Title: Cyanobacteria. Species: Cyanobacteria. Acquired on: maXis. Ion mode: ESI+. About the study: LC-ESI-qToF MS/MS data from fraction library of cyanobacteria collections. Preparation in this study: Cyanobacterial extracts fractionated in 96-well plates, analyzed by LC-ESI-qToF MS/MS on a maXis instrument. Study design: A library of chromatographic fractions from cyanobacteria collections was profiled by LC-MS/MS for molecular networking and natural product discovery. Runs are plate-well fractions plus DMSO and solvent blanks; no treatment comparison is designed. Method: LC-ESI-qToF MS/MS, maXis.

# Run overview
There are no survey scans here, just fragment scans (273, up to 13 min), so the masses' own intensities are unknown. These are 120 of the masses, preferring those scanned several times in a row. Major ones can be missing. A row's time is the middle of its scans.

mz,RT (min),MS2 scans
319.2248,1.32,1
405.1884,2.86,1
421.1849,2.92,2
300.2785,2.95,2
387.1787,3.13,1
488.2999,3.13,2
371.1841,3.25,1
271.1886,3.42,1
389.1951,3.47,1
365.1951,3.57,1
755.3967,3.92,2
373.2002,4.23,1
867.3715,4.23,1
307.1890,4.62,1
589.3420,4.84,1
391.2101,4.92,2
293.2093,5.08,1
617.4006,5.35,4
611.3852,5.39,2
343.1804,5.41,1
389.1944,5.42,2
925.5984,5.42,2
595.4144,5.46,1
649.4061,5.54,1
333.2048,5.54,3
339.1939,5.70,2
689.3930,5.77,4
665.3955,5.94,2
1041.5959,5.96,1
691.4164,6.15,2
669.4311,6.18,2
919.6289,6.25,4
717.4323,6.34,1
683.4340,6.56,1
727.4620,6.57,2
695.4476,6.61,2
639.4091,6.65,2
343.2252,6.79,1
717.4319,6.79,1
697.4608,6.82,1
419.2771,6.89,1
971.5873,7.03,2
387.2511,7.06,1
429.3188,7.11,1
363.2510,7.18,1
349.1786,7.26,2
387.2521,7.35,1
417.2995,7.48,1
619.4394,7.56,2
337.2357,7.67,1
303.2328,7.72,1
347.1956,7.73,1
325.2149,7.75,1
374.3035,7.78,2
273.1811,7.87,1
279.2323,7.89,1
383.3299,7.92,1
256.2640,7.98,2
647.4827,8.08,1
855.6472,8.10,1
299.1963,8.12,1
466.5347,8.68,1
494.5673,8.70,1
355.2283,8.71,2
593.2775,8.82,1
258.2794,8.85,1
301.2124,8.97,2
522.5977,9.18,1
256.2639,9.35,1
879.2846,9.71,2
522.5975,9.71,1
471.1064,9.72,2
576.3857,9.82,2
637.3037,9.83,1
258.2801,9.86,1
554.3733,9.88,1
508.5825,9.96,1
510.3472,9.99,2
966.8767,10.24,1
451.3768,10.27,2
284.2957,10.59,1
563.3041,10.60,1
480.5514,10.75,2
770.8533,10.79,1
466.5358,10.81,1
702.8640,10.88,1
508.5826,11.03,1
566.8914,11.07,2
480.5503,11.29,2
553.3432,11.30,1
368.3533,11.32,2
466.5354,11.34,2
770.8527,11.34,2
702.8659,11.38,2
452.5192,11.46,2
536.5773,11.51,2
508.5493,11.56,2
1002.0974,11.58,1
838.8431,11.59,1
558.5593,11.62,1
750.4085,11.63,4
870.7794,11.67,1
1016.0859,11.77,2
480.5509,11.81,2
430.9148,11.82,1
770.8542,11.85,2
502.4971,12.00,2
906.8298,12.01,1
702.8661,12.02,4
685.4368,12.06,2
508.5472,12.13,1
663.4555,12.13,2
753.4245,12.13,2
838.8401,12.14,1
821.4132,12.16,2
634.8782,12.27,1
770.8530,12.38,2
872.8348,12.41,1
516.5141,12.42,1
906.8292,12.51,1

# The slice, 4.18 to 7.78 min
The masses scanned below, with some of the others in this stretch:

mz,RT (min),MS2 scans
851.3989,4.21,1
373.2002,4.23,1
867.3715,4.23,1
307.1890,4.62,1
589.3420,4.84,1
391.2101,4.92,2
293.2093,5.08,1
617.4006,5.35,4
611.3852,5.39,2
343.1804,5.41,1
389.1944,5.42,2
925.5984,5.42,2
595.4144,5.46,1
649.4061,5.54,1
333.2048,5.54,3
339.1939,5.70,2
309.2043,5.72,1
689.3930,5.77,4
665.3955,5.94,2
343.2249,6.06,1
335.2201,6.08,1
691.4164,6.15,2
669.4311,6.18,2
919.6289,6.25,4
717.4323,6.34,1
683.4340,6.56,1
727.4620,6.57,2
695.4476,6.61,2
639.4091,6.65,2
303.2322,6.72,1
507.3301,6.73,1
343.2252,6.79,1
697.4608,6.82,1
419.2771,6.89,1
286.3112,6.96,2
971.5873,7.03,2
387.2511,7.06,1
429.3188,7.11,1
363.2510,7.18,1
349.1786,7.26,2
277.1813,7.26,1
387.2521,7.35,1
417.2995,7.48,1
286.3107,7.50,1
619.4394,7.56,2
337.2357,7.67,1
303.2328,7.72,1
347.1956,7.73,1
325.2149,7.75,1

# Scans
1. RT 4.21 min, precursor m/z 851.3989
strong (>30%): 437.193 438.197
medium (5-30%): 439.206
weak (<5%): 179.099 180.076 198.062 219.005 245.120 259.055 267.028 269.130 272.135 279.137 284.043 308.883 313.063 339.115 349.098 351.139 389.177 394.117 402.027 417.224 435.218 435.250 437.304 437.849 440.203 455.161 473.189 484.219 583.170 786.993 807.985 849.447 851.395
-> Best ion formula, uncertain: C48H60NaO12+. A better scan would help confirm this.

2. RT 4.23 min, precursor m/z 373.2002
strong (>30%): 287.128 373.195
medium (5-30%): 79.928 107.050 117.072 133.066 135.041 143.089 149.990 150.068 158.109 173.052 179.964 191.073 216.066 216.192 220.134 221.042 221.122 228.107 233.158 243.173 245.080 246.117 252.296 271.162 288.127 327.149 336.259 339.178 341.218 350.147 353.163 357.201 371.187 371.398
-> Best ion formula, uncertain: C20H30NaO5+. A better scan would help confirm this.

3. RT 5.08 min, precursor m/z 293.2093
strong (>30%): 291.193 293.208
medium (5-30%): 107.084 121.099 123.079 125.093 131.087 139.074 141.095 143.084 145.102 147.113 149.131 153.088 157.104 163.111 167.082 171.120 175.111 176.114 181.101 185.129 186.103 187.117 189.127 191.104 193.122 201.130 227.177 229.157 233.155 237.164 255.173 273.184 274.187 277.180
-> Best ion formula, uncertain: C18H29O3+. A better scan would help confirm this.

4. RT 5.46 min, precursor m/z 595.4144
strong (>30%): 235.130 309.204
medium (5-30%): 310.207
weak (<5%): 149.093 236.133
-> Best ion formula, uncertain: C32H60NaO8+.

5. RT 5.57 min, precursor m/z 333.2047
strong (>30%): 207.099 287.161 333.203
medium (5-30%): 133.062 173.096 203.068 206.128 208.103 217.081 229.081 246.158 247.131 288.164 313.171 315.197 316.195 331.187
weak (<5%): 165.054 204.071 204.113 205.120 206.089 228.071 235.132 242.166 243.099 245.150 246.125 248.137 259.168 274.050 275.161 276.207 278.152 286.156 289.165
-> C18H30NaO4+; most likely C18H30O4 as [M+Na]+. No structure assigned.
Peak formulas, by exact mass: 133.062 C7H10NaO+; 173.096 C12H13O+; 203.068 C10H12NaO3+ (C8H18O lost); 205.120 C11H18NaO2+ (C7H12O2 lost); 207.099 C10H16NaO3+ (C8H14O lost); 287.161 C16H24NaO3+ (C2H6O lost); 333.203 precursor

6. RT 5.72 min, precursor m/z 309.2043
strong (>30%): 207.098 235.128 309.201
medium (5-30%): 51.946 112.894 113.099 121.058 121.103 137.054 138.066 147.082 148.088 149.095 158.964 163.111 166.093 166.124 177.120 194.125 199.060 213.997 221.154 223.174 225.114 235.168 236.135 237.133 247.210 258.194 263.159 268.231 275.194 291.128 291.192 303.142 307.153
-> C16H30NaO4+; most likely C16H30O4 as [M+Na]+. No structure assigned. A better scan would help confirm this.
Peak formulas, by exact mass: 147.082 C10H11O+; 207.098 C10H16NaO3+ (C6H14O lost); 221.154 C14H21O2+; 235.128 C12H20NaO3+ (C4H10O lost); 263.159 C14H24NaO3+ (C2H6O lost); 291.192 C16H28NaO3+ (H2O lost); 309.201 precursor

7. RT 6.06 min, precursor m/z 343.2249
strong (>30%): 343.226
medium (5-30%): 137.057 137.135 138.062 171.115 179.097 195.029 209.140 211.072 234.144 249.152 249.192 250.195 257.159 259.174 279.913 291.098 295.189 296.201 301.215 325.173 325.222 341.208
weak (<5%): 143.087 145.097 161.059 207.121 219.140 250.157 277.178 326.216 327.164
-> Best ion formula, uncertain: C20H32NaO3+.

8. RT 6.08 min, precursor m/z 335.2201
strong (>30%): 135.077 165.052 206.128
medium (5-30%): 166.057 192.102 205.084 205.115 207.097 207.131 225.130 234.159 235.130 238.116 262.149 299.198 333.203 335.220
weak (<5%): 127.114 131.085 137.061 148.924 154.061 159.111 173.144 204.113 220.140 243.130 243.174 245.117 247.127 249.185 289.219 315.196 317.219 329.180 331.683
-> C18H32NaO4+; most likely C18H32O4 as [M+Na]+. No structure assigned. A better scan would help confirm this.
Peak formulas, by exact mass: 135.077 C7H12NaO+; 137.061 C8H9O2+; 165.052 C7H10NaO3+ (C11H22O lost); 205.084 C10H14NaO3+ (C8H18O lost); 207.097 C10H16NaO3+ (C8H16O lost); 235.130 C12H20NaO3+ (C6H12O lost); 335.220 precursor

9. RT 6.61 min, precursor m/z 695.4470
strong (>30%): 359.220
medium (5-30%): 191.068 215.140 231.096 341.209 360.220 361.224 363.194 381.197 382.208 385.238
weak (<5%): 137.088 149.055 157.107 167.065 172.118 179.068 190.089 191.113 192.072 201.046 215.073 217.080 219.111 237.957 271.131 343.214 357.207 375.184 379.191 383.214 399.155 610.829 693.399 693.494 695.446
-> Best ion formula, uncertain: C40H64NaO8+. A better scan would help confirm this.
Peak formulas, by exact mass: 179.068 C8H12NaO3+; 191.068 C9H12NaO3+; 695.446 precursor

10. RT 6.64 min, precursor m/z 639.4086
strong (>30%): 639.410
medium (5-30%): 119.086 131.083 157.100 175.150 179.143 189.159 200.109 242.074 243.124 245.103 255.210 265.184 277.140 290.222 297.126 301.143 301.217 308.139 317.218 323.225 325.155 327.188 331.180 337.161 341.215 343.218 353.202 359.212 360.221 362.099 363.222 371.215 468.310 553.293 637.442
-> [M+Na]+ of C33H60O10; a weak lead is Nonoxynol-9, CCCCCCCCCc1ccc(OCCOCCOCCOCCOCCOCCOCCOCCOCCO)cc1 or something close to it. Another ion of the same compound would help confirm this.
Peak formulas, by exact mass: 119.086 C9H11+; 243.124 C12H19O5+; 245.103 C11H17O6+; 323.225 C19H31O4+; 341.215 C15H33O8+; 553.293 C27H46NaO10+ (C6H14 lost); 639.410 precursor

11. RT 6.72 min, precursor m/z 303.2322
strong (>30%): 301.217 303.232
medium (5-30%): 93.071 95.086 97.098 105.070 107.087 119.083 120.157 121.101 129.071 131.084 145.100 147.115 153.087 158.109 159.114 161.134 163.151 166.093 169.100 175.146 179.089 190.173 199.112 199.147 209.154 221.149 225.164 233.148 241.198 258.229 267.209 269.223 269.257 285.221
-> Ion formula C20H31O2+; adduct and structure open.

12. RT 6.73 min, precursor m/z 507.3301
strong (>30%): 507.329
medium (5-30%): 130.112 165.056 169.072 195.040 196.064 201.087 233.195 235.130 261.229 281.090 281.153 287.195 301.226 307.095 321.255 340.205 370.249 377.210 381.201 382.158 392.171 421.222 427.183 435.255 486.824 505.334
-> Best ion formula, uncertain: C27H48NaO7+. Another ion of the same compound would help confirm this.

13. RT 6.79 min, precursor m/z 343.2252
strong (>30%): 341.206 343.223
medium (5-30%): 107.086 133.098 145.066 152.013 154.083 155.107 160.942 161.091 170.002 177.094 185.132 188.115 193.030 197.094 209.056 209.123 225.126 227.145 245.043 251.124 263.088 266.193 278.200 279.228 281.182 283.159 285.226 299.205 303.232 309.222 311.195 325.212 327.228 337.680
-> Best ion formula, uncertain: C20H32NaO3+. Another ion of the same compound would help confirm this.

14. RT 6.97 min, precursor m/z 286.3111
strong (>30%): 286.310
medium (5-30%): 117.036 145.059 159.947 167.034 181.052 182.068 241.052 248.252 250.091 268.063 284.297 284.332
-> Best ion formula, uncertain: C18H40NO+. A better scan would help confirm this.

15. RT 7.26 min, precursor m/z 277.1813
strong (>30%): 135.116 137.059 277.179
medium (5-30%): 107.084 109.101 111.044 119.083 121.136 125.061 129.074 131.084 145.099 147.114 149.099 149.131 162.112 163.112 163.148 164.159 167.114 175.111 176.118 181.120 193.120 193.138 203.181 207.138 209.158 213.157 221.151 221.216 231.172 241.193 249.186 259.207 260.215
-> Best ion formula, uncertain: C17H25O3+.
Peak formulas, by exact mass: 107.084 C8H11+ (C9H14O3 lost); 109.101 C8H13+ (C9H12O3 lost); 111.044 C6H7O2+ (C11H18O lost); 125.061 C7H9O2+ (C10H16O lost); 131.084 C10H11+ (C7H14O3 lost); 135.116 C10H15+ (C7H10O3 lost); 137.059 C8H9O2+ (C9H16O lost); 149.131 C11H17+ (C6H8O3 lost); 163.112 C11H15O+ (C6H10O2 lost); 163.148 C12H19+ (C5H6O3 lost); 175.111 C12H15O+ (C5H10O2 lost); 181.120 C11H17O2+ (C6H8O lost); 203.181 C15H23+ (C2H2O3 lost); 207.138 C13H19O2+ (C4H6O lost); 231.172 C16H23O+ (CH2O2 lost); 249.186 C16H25O2+ (CO lost); 277.179 precursor
Possible structures for C17H24O3 [M+H]+ (probability): 1-(3-hydroxy-4-methoxyphenyl)dec-3-en-5-one, CCCCCC(=O)C=CCCc1ccc(OC)c(O)c1: 0.13; something else: 0.87

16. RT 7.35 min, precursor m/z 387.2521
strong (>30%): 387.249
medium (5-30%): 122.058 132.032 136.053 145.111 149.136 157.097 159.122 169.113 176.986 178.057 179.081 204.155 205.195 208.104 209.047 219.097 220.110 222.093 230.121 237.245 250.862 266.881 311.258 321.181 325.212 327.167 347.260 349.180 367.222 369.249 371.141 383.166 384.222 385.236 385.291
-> Best ion formula, uncertain: C22H36NaO4+. Another ion of the same compound would help confirm this.

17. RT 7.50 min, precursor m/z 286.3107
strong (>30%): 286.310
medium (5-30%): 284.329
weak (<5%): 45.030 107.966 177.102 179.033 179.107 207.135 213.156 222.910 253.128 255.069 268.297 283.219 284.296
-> Best ion formula, uncertain: C18H40NO+. A better scan would help confirm this.

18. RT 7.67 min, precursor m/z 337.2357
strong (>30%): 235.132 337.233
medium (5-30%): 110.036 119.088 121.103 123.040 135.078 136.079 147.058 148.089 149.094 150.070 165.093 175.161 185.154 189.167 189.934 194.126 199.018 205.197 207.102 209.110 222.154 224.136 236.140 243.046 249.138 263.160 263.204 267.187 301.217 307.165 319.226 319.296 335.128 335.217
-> Best ion formula, uncertain: C20H33O4+.
Peak formulas, by exact mass: 149.094 C10H13O+ (C10H20O3 lost); 165.093 C10H13O2+ (C10H20O2 lost); 185.154 C11H21O2+ (C9H12O2 lost); 207.102 C12H15O3+ (C8H18O lost); 235.132 C14H19O3+ (C6H14O lost); 301.217 C20H29O2+ (2 H2O lost); 319.226 C20H31O3+ (H2O lost)

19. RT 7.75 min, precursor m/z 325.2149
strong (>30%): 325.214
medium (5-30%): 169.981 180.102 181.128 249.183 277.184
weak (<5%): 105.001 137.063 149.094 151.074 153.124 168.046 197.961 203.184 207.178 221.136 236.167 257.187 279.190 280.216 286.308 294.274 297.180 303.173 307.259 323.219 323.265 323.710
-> Ion formula C20H30NaO2+; adduct and structure open. Another ion of the same compound would help confirm this.

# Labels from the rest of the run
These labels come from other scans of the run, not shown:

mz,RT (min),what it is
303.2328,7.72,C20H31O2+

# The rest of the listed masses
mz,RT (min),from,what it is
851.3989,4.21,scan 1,tentatively C48H60NaO12+
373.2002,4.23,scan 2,tentatively C20H30NaO5+
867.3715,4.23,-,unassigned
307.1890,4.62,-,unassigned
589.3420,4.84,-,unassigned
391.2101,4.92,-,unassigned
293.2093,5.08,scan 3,tentatively C18H29O3+
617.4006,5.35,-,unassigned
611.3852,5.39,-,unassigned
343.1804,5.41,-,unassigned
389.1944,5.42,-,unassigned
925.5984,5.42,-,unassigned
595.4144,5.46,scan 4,tentatively C32H60NaO8+
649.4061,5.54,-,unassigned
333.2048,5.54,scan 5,probably C18H30O4 [M+Na]+
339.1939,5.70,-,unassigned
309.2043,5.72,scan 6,probably C16H30O4 [M+Na]+
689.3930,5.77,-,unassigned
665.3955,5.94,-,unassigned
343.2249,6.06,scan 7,tentatively C20H32NaO3+
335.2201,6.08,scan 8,probably C18H32O4 [M+Na]+
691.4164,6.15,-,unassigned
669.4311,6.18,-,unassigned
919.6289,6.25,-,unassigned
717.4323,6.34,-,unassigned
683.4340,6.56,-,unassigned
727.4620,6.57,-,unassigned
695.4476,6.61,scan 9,tentatively C40H64NaO8+
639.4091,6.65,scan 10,"tentatively Nonoxynol-9 or an isomer, C33H60O10 [M+Na]+, usually a lab contaminant"
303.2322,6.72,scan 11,probably C20H31O2+
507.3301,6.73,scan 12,tentatively C27H48NaO7+
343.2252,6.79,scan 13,tentatively C20H32NaO3+
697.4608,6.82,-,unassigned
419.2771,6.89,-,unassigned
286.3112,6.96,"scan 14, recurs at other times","tentatively C18H40NO+ (perhaps background, or a peak's tail)"
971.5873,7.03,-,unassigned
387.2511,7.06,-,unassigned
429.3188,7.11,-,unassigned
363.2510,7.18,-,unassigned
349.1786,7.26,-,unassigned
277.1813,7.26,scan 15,tentatively C17H25O3+
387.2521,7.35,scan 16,tentatively C22H36NaO4+
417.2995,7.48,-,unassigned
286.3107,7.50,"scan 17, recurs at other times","tentatively C18H40NO+ (perhaps background, or a peak's tail)"
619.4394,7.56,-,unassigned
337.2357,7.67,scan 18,tentatively C20H33O4+
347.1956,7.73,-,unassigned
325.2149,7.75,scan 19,probably C20H30NaO2+